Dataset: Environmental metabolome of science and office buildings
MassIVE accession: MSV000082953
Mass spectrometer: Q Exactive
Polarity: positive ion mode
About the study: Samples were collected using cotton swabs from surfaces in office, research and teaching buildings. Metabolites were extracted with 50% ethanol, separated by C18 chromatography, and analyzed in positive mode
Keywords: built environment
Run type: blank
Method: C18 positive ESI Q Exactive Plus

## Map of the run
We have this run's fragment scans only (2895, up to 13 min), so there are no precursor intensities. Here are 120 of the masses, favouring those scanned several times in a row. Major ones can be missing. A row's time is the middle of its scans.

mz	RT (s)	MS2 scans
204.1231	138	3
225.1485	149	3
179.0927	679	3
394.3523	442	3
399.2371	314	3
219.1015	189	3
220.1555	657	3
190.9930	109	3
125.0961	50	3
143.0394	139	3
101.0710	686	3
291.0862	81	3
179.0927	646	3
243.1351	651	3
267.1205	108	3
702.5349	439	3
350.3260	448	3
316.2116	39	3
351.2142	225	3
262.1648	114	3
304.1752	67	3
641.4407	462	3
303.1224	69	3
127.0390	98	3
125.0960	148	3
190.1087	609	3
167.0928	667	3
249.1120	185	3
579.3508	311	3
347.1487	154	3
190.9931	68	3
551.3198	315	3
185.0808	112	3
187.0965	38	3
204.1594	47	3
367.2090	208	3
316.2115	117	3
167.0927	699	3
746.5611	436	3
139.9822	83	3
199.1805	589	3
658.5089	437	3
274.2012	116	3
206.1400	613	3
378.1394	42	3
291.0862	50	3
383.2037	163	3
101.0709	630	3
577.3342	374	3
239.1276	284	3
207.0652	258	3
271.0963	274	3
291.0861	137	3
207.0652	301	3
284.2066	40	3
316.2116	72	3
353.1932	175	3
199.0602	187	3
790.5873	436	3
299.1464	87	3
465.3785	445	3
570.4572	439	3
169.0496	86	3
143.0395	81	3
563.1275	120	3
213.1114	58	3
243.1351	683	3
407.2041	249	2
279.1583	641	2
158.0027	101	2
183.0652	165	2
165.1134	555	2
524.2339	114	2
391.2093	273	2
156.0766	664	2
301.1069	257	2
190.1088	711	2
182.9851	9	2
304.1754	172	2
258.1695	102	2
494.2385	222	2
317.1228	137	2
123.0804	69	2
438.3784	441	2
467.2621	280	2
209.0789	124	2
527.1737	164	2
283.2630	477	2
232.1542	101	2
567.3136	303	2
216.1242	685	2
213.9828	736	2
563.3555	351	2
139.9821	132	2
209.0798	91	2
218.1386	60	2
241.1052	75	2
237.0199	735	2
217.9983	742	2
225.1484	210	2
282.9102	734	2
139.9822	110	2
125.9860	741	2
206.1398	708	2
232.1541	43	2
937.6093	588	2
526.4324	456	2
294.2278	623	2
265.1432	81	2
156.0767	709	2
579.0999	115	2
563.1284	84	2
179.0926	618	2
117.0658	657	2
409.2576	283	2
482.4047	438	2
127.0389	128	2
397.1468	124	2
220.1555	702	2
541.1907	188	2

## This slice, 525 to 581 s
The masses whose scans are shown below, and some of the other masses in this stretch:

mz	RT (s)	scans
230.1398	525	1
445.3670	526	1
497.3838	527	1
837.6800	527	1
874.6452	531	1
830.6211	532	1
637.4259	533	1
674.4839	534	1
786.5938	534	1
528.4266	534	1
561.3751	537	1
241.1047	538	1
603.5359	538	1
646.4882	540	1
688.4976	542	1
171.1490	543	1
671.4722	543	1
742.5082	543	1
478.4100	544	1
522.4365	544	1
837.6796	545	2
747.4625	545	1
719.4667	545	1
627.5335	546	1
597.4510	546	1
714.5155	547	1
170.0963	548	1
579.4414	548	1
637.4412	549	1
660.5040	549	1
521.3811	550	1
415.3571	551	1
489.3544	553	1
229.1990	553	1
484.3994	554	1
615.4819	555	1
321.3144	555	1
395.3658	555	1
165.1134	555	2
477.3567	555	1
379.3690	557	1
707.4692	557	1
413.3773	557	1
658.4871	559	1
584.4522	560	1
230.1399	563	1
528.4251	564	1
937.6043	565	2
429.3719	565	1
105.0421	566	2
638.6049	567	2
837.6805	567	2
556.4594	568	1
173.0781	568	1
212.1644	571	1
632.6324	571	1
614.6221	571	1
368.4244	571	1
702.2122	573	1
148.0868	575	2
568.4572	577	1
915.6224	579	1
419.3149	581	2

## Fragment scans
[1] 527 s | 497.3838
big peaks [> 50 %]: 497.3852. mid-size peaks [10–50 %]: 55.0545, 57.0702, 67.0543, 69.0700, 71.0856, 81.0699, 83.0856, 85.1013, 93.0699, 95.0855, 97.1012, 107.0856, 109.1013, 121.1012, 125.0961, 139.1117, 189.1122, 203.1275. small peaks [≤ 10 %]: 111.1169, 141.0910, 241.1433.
Ion C29H53O6+; neutral C29H52O6, RDBE 4; structure open.
Annotated peaks:
497.3852 = C29H53O6+ (precursor)
241.1433 = C13H21O4+
203.1275 = C10H19O4+
189.1122 = C9H17O4+
141.0910 = C8H13O2+
139.1117 = C9H15O+
111.1169 = C8H15+
109.1013 = C8H13+
107.0856 = C8H11+
97.1012 = C7H13+
95.0855 = C7H11+
93.0699 = C7H9+
85.1013 = C6H13+
83.0856 = C6H11+
81.0699 = C6H9+
71.0856 = C5H11+
69.0700 = C5H9+
67.0543 = C5H7+
57.0702 = C4H9+
55.0545 = C4H7+

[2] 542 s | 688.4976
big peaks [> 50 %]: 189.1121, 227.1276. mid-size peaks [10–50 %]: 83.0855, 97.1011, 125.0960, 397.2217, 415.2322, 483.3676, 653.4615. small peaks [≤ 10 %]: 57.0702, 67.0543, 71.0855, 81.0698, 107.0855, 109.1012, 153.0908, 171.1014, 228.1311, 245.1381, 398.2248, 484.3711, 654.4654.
Ion formula probably C37H70NO10+.
Annotated peaks:
653.4615 = C37H65O9+ (loss of H2O + NH3)
483.3676 = C28H51O6+
415.2322 = C21H35O8+
245.1381 = C12H21O5+
227.1276 = C12H19O4+
189.1121 = C9H17O4+
171.1014 = C9H15O3+
153.0908 = C9H13O2+
109.1012 = C8H13+
107.0855 = C8H11+
97.1011 = C7H13+
83.0855 = C6H11+
81.0698 = C6H9+
71.0855 = C5H11+
67.0543 = C5H7+
57.0702 = C4H9+

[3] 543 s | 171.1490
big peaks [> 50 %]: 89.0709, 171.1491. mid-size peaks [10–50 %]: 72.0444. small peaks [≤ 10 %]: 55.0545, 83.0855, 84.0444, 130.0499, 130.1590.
[M+H]+ of C9H18N2O; best candidate, uncertain: 3-Cyclohexyl-1,1-dimethylurea, CN(C)C(=O)NC1CCCCC1.
Candidates for C9H18N2O [M+H]+, with the chance of each:
3-Cyclohexyl-1,1-dimethylurea, CN(C)C(=O)NC1CCCCC1: 0.53
not listed: 0.47
Annotated peaks:
171.1491 = C9H19N2O+ (precursor)
89.0709 = C3H9N2O+ (loss of C6H10)
84.0444 = C4H6NO+ (loss of C5H13N)
83.0855 = C6H11+ (loss of C3H8N2O)
72.0444 = C3H6NO+ (loss of C6H13N)

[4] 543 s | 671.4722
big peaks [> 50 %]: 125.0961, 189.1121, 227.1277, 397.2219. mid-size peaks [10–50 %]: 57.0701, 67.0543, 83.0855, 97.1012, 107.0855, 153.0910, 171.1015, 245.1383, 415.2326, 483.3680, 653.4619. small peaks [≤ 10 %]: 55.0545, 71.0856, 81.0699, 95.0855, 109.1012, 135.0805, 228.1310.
Ion formula probably C37H67O10+.
Annotated peaks:
653.4619 = C37H65O9+ (loss of H2O)
483.3680 = C28H51O6+
415.2326 = C21H35O8+
397.2219 = C21H33O7+
245.1383 = C12H21O5+
227.1277 = C12H19O4+
189.1121 = C9H17O4+
171.1015 = C9H15O3+
153.0910 = C9H13O2+
135.0805 = C9H11O+
109.1012 = C8H13+
107.0855 = C8H11+
97.1012 = C7H13+
95.0855 = C7H11+
83.0855 = C6H11+
81.0699 = C6H9+
71.0856 = C5H11+
67.0543 = C5H7+
57.0701 = C4H9+
55.0545 = C4H7+

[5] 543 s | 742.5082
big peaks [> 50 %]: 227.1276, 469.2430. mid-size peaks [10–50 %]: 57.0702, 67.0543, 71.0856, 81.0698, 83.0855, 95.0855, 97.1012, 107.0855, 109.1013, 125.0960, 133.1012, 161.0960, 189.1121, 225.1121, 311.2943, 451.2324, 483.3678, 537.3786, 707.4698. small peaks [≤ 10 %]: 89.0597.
Neutral losses: H2O + NH3 to 707.4698. By mass alone: 133.1012 C10H13+, 109.1013 C8H13+, 107.0855 C8H11+, 97.1012 C7H13+, 95.0855 C7H11+, 89.0597 C4H9O2+, 83.0855 C6H11+, 81.0698 C6H9+, 71.0856 C5H11+, 67.0543 C5H7+, 57.0702 C4H9+. Formula candidates: C40H72NO11+ 0.42.

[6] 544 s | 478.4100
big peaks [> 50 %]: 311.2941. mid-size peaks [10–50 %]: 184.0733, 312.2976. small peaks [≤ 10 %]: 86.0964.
Likely formula C26H52O6 ([M+NH4]+, ion C26H56NO6+). Much of the strong signal is not assigned to this ion.

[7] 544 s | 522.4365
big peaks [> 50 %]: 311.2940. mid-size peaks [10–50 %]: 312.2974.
The ion is C28H60NO7+. Much of the strong signal is not assigned to this ion.

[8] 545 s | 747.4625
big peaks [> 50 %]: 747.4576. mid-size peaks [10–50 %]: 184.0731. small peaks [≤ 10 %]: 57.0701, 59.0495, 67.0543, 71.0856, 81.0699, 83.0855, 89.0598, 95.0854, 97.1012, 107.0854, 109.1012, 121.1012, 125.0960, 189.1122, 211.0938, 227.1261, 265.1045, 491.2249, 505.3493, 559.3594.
By mass alone: 109.1012 C8H13+, 107.0854 C8H11+, 97.1012 C7H13+, 95.0854 C7H11+, 89.0598 C4H9O2+, 83.0855 C6H11+, 81.0699 C6H9+, 71.0856 C5H11+, 67.0543 C5H7+, 59.0495 C3H7O+, 57.0701 C4H9+.

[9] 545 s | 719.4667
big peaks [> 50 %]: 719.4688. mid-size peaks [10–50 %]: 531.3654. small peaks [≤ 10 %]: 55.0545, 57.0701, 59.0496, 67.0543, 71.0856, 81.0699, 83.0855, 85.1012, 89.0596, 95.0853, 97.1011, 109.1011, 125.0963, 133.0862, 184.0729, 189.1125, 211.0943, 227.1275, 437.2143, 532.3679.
By mass alone: 133.0862 C6H13O3+, 109.1011 C8H13+, 97.1011 C7H13+, 95.0853 C7H11+, 89.0596 C4H9O2+, 85.1012 C6H13+, 83.0855 C6H11+, 81.0699 C6H9+, 71.0856 C5H11+, 67.0543 C5H7+, 59.0496 C3H7O+, 57.0701 C4H9+, 55.0545 C4H7+.

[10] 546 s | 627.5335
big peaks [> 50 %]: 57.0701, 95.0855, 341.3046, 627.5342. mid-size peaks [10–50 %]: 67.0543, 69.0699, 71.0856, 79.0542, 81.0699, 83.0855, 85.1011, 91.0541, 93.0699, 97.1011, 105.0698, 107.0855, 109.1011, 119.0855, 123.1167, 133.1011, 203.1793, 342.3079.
Ion formula probably C41H71O4+.
Annotated peaks:
627.5342 = C41H71O4+ (precursor)
341.3046 = C21H41O3+
203.1793 = C15H23+
133.1011 = C10H13+
123.1167 = C9H15+
119.0855 = C9H11+
109.1011 = C8H13+
107.0855 = C8H11+
105.0698 = C8H9+
97.1011 = C7H13+
95.0855 = C7H11+
93.0699 = C7H9+
91.0541 = C7H7+
85.1011 = C6H13+
83.0855 = C6H11+
81.0699 = C6H9+
79.0542 = C6H7+
71.0856 = C5H11+
69.0699 = C5H9+
67.0543 = C5H7+
57.0701 = C4H9+

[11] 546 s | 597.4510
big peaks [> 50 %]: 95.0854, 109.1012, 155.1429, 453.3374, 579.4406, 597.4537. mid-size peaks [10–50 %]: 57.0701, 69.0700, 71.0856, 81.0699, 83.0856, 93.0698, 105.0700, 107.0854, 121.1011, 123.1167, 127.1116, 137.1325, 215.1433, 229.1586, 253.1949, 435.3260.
The ion is C38H61O5+. Class: Prenol lipids.
Annotated peaks:
597.4537 = C38H61O5+ (precursor)
579.4406 = C38H59O4+ (loss of H2O)
453.3374 = C30H45O3+
435.3260 = C30H43O2+
253.1949 = C19H25+
229.1586 = C16H21O+
215.1433 = C15H19O+
155.1429 = C10H19O+
137.1325 = C10H17+
127.1116 = C8H15O+
123.1167 = C9H15+
109.1012 = C8H13+
107.0854 = C8H11+
105.0700 = C8H9+
95.0854 = C7H11+
93.0698 = C7H9+
83.0856 = C6H11+
81.0699 = C6H9+
71.0856 = C5H11+
69.0700 = C5H9+
57.0701 = C4H9+

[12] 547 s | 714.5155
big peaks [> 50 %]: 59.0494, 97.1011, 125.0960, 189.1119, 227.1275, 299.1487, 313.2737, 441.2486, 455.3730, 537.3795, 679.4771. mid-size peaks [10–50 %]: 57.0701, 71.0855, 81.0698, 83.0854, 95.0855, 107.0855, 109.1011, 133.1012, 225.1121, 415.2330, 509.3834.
Ion formula probably C39H72NO10+. A better scan would help confirm this.
Annotated peaks:
679.4771 = C39H67O9+ (loss of H2O + NH3)
537.3795 = C31H53O7+
509.3834 = C30H53O6+
455.3730 = C27H51O5+
441.2486 = C23H37O8+
415.2330 = C21H35O8+
313.2737 = C19H37O3+
299.1487 = C15H23O6+
227.1275 = C12H19O4+
225.1121 = C12H17O4+
189.1119 = C9H17O4+
133.1012 = C10H13+
109.1011 = C8H13+
107.0855 = C8H11+
97.1011 = C7H13+
95.0855 = C7H11+
83.0854 = C6H11+
81.0698 = C6H9+
71.0855 = C5H11+
59.0494 = C3H7O+
57.0701 = C4H9+

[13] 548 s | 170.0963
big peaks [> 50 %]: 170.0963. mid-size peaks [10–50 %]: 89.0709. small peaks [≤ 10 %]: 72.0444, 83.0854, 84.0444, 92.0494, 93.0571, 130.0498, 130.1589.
The ion is C12H12N+. Possibly formed in the source.

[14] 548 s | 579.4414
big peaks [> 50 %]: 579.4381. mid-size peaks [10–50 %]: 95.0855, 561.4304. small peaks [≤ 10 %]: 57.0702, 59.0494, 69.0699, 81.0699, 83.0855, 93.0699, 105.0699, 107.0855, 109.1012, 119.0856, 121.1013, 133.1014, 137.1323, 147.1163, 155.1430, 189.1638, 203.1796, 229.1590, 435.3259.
The ion is C38H59O4+.
Annotated peaks:
579.4381 = C38H59O4+ (precursor)
561.4304 = C38H57O3+ (loss of H2O)
435.3259 = C30H43O2+
229.1590 = C16H21O+
203.1796 = C15H23+
189.1638 = C14H21+
155.1430 = C10H19O+
147.1163 = C11H15+
137.1323 = C10H17+
133.1014 = C10H13+
119.0856 = C9H11+
109.1012 = C8H13+
107.0855 = C8H11+
105.0699 = C8H9+
95.0855 = C7H11+
93.0699 = C7H9+
83.0855 = C6H11+
81.0699 = C6H9+
69.0699 = C5H9+
59.0494 = C3H7O+
57.0702 = C4H9+

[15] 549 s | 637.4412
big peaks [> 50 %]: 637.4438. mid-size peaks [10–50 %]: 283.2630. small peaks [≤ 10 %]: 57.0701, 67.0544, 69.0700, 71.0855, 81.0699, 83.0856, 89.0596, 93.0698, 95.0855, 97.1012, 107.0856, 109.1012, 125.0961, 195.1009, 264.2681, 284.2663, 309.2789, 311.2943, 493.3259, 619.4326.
Ion formula probably C38H62NaO6+.
Annotated peaks:
637.4438 = C38H62NaO6+ (precursor)
619.4326 = C38H60NaO5+ (loss of H2O)
311.2943 = C20H39O2+
309.2789 = C20H37O2+
283.2630 = C18H35O2+
195.1009 = C11H15O3+
109.1012 = C8H13+
107.0856 = C8H11+
97.1012 = C7H13+
95.0855 = C7H11+
93.0698 = C7H9+
83.0856 = C6H11+
81.0699 = C6H9+
71.0855 = C5H11+
69.0700 = C5H9+
67.0544 = C5H7+
57.0701 = C4H9+

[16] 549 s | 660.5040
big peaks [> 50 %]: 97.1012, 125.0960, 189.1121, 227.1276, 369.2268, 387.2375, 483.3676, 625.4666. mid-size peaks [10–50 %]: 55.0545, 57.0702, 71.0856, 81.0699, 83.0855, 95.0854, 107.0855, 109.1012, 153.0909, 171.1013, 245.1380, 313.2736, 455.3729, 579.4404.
Ion formula probably C36H70NO9+.
Annotated peaks:
625.4666 = C36H65O8+ (loss of H2O + NH3)
483.3676 = C28H51O6+
455.3729 = C27H51O5+
387.2375 = C20H35O7+
313.2736 = C19H37O3+
245.1380 = C12H21O5+
227.1276 = C12H19O4+
189.1121 = C9H17O4+
171.1013 = C9H15O3+
153.0909 = C9H13O2+
109.1012 = C8H13+
107.0855 = C8H11+
97.1012 = C7H13+
95.0854 = C7H11+
83.0855 = C6H11+
81.0699 = C6H9+
71.0856 = C5H11+
57.0702 = C4H9+
55.0545 = C4H7+

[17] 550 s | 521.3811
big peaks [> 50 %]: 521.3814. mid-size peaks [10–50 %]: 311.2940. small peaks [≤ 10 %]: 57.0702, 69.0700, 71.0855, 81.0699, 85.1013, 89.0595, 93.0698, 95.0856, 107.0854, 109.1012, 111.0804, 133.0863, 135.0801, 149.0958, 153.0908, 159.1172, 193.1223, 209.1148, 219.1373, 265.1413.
Ion formula probably C29H54NaO6+.
Annotated peaks:
521.3814 = C29H54NaO6+ (precursor)
311.2940 = C20H39O2+
265.1413 = C13H22NaO4+
219.1373 = C14H19O2+
209.1148 = C10H18NaO3+
193.1223 = C12H17O2+
159.1172 = C12H15+
153.0908 = C9H13O2+
149.0958 = C10H13O+
135.0801 = C9H11O+
111.0804 = C7H11O+
109.1012 = C8H13+
107.0854 = C8H11+
95.0856 = C7H11+
93.0698 = C7H9+
85.1013 = C6H13+
81.0699 = C6H9+
71.0855 = C5H11+
69.0700 = C5H9+
57.0702 = C4H9+

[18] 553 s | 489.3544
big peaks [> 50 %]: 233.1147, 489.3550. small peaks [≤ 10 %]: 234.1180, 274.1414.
Likely formula C28H50O5 ([M+Na]+, ion C28H50NaO5+).
Annotated peaks:
489.3550 = C28H50NaO5+ (precursor)
233.1147 = C12H18NaO3+

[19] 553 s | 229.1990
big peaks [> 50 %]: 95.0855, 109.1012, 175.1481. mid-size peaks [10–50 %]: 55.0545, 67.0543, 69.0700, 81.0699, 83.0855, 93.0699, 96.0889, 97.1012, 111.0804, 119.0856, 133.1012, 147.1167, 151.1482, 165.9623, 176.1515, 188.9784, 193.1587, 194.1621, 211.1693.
The ion is C13H26NO2+. What was isolated is the M+1 isotope of that ion.

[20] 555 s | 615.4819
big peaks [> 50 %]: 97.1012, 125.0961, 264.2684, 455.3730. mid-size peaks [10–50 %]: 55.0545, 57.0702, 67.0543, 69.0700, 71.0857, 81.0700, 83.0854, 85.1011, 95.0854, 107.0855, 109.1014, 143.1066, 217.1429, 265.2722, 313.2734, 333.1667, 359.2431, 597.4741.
The ion is C35H67O8+. Class: Glycerolipids.
Annotated peaks:
597.4741 = C35H65O7+ (loss of H2O)
455.3730 = C27H51O5+
359.2431 = C19H35O6+
313.2734 = C19H37O3+
217.1429 = C11H21O4+
143.1066 = C8H15O2+
109.1014 = C8H13+
107.0855 = C8H11+
97.1012 = C7H13+
95.0854 = C7H11+
85.1011 = C6H13+
83.0854 = C6H11+
81.0700 = C6H9+
71.0857 = C5H11+
69.0700 = C5H9+
67.0543 = C5H7+
57.0702 = C4H9+
55.0545 = C4H7+

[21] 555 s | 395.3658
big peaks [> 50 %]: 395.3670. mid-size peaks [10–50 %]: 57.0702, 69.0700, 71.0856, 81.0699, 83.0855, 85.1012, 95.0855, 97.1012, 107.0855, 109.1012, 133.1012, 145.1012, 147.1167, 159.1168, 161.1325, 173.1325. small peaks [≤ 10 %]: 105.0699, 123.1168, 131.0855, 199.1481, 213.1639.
Likely formula C29H50O2 ([M+H-2H2O]+, ion C29H47+). Class: Steroids and steroid derivatives.
Annotated peaks:
395.3670 = C29H47+ (precursor)
213.1639 = C16H21+
199.1481 = C15H19+
173.1325 = C13H17+
161.1325 = C12H17+
159.1168 = C12H15+
147.1167 = C11H15+
145.1012 = C11H13+
133.1012 = C10H13+
131.0855 = C10H11+
123.1168 = C9H15+
109.1012 = C8H13+
107.0855 = C8H11+
105.0699 = C8H9+
97.1012 = C7H13+
95.0855 = C7H11+
85.1012 = C6H13+
83.0855 = C6H11+
81.0699 = C6H9+
71.0856 = C5H11+
69.0700 = C5H9+
57.0702 = C4H9+

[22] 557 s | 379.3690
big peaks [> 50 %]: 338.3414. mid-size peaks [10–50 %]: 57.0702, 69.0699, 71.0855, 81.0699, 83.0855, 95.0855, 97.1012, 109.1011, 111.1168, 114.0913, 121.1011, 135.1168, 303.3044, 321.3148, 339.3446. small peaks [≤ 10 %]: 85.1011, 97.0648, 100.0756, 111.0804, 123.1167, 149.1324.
By mass alone: 149.1324 C11H17+, 135.1168 C10H15+, 123.1167 C9H15+, 114.0913 C6H12NO+, 111.1168 C8H15+, 111.0804 C7H11O+, 109.1011 C8H13+, 100.0756 C5H10NO+, 97.1012 C7H13+, 97.0648 C6H9O+, 95.0855 C7H11+, 85.1011 C6H13+, 83.0855 C6H11+, 81.0699 C6H9+, 71.0855 C5H11+, 69.0699 C5H9+, 57.0702 C4H9+. Formula candidates: C24H47N2O+ 0.23.

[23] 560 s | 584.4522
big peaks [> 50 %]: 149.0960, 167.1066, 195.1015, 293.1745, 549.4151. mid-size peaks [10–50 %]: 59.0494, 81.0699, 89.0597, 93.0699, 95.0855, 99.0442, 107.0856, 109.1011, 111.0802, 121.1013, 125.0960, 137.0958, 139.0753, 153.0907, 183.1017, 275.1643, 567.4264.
Ion formula probably C33H62NO7+.
Annotated peaks:
567.4264 = C33H59O7+ (loss of NH3)
549.4151 = C33H57O6+ (loss of H2O + NH3)
293.1745 = C17H25O4+
275.1643 = C17H23O3+
195.1015 = C11H15O3+
183.1017 = C10H15O3+
167.1066 = C10H15O2+
153.0907 = C9H13O2+
149.0960 = C10H13O+
139.0753 = C8H11O2+
137.0958 = C9H13O+
111.0802 = C7H11O+
109.1011 = C8H13+
107.0856 = C8H11+
99.0442 = C5H7O2+
95.0855 = C7H11+
93.0699 = C7H9+
81.0699 = C6H9+
59.0494 = C3H7O+

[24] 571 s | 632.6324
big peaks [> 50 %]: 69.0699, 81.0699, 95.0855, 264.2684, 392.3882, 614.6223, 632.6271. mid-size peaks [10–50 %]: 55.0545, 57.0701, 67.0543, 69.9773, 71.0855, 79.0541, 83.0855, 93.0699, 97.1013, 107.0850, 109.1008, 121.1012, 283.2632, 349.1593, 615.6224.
Fragments are those of a ceramide. Mass fits Cer 18:1;O2/24:0, C42H83NO3, as [M+H-H2O]+.
Annotated peaks:
632.6271 = C42H82NO2+ (precursor)
614.6223 = C42H80NO+ (loss of H2O)
392.3882 = C26H50NO+
283.2632 = C18H35O2+
264.2684 = C18H34N+
109.1008 = C8H13+
107.0850 = C8H11+
97.1013 = C7H13+
95.0855 = C7H11+
93.0699 = C7H9+
83.0855 = C6H11+
81.0699 = C6H9+
79.0541 = C6H7+
71.0855 = C5H11+
69.0699 = C5H9+
67.0543 = C5H7+
57.0701 = C4H9+
55.0545 = C4H7+

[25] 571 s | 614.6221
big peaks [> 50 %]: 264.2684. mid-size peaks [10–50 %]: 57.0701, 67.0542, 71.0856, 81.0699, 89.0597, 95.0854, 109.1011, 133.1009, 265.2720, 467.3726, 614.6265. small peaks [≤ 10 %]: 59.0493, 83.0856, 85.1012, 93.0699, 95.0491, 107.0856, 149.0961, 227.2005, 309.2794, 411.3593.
Elutes with scan 24, and together they fit one molecule, C42H83NO3, as [M+H-H2O]+ there and [M+H-2H2O]+ here. From this scan alone: By mass alone: 149.0961 C10H13O+, 133.1009 C10H13+, 109.1011 C8H13+, 107.0856 C8H11+, 95.0854 C7H11+, 95.0491 C6H7O+, 93.0699 C7H9+, 89.0597 C4H9O2+, 83.0856 C6H11+, 81.0699 C6H9+, 71.0856 C5H11+, 67.0542 C5H7+, 59.0493 C3H7O+, 57.0701 C4H9+. Formula candidates: C42H80NO+ 0.17.

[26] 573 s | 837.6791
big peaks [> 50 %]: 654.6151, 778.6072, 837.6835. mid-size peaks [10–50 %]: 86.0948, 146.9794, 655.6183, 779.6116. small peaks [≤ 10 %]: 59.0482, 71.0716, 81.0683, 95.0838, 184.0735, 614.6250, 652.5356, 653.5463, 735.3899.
Likely formula C47H95N2O6P ([M+Na]+, ion C47H95N2NaO6P+). A better scan would help confirm this.
Annotated peaks:
837.6835 = C47H95N2NaO6P+ (precursor)
778.6072 = C44H86NNaO6P+ (loss of C3H9N)
654.6151 = C42H81NNaO2+
59.0482 = C3H7O+

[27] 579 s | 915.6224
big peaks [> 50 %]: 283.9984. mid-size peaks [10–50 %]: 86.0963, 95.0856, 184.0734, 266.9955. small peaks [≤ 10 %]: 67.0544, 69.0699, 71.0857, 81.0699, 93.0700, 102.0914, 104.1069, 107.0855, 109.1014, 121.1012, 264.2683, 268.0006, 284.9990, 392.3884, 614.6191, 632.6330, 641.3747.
By mass alone: 109.1014 C8H13+, 104.1069 C5H14NO+, 102.0914 C5H12NO+, 95.0856 C7H11+, 86.0963 C5H12N+, 81.0699 C6H9+, 67.0544 C5H7+.

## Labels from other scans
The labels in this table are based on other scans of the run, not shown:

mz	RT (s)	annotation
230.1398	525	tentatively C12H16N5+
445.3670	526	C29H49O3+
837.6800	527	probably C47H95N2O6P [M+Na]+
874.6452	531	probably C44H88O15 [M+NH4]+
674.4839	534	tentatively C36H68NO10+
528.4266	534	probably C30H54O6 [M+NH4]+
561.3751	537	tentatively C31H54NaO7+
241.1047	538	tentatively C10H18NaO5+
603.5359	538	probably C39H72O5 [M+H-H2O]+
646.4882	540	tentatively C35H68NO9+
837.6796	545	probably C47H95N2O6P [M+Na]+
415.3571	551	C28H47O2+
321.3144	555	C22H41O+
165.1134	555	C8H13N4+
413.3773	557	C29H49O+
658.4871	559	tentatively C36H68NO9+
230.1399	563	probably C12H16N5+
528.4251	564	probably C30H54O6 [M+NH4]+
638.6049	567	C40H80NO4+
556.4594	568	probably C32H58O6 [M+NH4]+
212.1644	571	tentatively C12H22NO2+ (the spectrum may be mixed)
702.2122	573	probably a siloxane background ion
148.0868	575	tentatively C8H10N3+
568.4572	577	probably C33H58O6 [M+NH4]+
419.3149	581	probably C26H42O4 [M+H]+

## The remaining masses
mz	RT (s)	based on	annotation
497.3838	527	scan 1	C29H53O6+
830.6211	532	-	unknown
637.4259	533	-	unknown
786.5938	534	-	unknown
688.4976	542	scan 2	tentatively C37H70NO10+
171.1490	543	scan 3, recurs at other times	tentatively 3-Cyclohexyl-1,1-dimethylurea, C9H18N2O [M+H]+ (perhaps background, or a peak's tail)
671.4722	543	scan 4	tentatively C37H67O10+
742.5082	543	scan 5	unknown
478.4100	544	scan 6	probably C26H52O6 [M+NH4]+ (the spectrum may be mixed)
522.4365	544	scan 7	probably C28H60NO7+ (the spectrum may be mixed)
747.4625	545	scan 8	unknown
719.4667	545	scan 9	unknown
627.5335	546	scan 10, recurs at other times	tentatively C41H71O4+ (perhaps background, or a peak's tail)
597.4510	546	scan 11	C38H61O5+
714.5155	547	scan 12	tentatively C39H72NO10+
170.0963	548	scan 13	probably C12H12N+
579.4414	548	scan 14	C38H59O4+
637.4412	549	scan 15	tentatively C38H62NaO6+
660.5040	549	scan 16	tentatively C36H70NO9+
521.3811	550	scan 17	tentatively C29H54NaO6+
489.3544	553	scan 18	probably C28H50O5 [M+Na]+
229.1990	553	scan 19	perhaps an isotope peak of C13H26NO2+
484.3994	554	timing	probably [M+NH4]+ of the molecule that gives 489.3544 (C28H50O5)
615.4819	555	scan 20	C35H67O8+
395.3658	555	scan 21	probably C29H50O2 [M+H-2H2O]+
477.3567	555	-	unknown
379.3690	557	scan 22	unknown
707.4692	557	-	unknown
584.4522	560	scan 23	tentatively C33H62NO7+
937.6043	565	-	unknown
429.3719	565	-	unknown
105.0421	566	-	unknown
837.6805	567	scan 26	probably C47H95N2O6P [M+Na]+
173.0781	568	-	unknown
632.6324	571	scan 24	Cer 18:1;O2/24:0, C42H83NO3 [M+H-H2O]+
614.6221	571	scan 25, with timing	probably [M+H-2H2O]+ of the molecule that gives 632.6324 (Cer 18:1;O2/24:0)
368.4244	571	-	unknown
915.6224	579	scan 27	unknown

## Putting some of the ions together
- At 553 s, 2 masses probably come from one molecule, C28H50O5: 489.3544 [M+Na]+ and 484.3994 [M+NH4]+.
- At 571 s, 2 masses probably come from one molecule, Cer 18:1;O2/24:0 (C42H83NO3): 632.6324 [M+H-H2O]+ and 614.6221 [M+H-2H2O]+.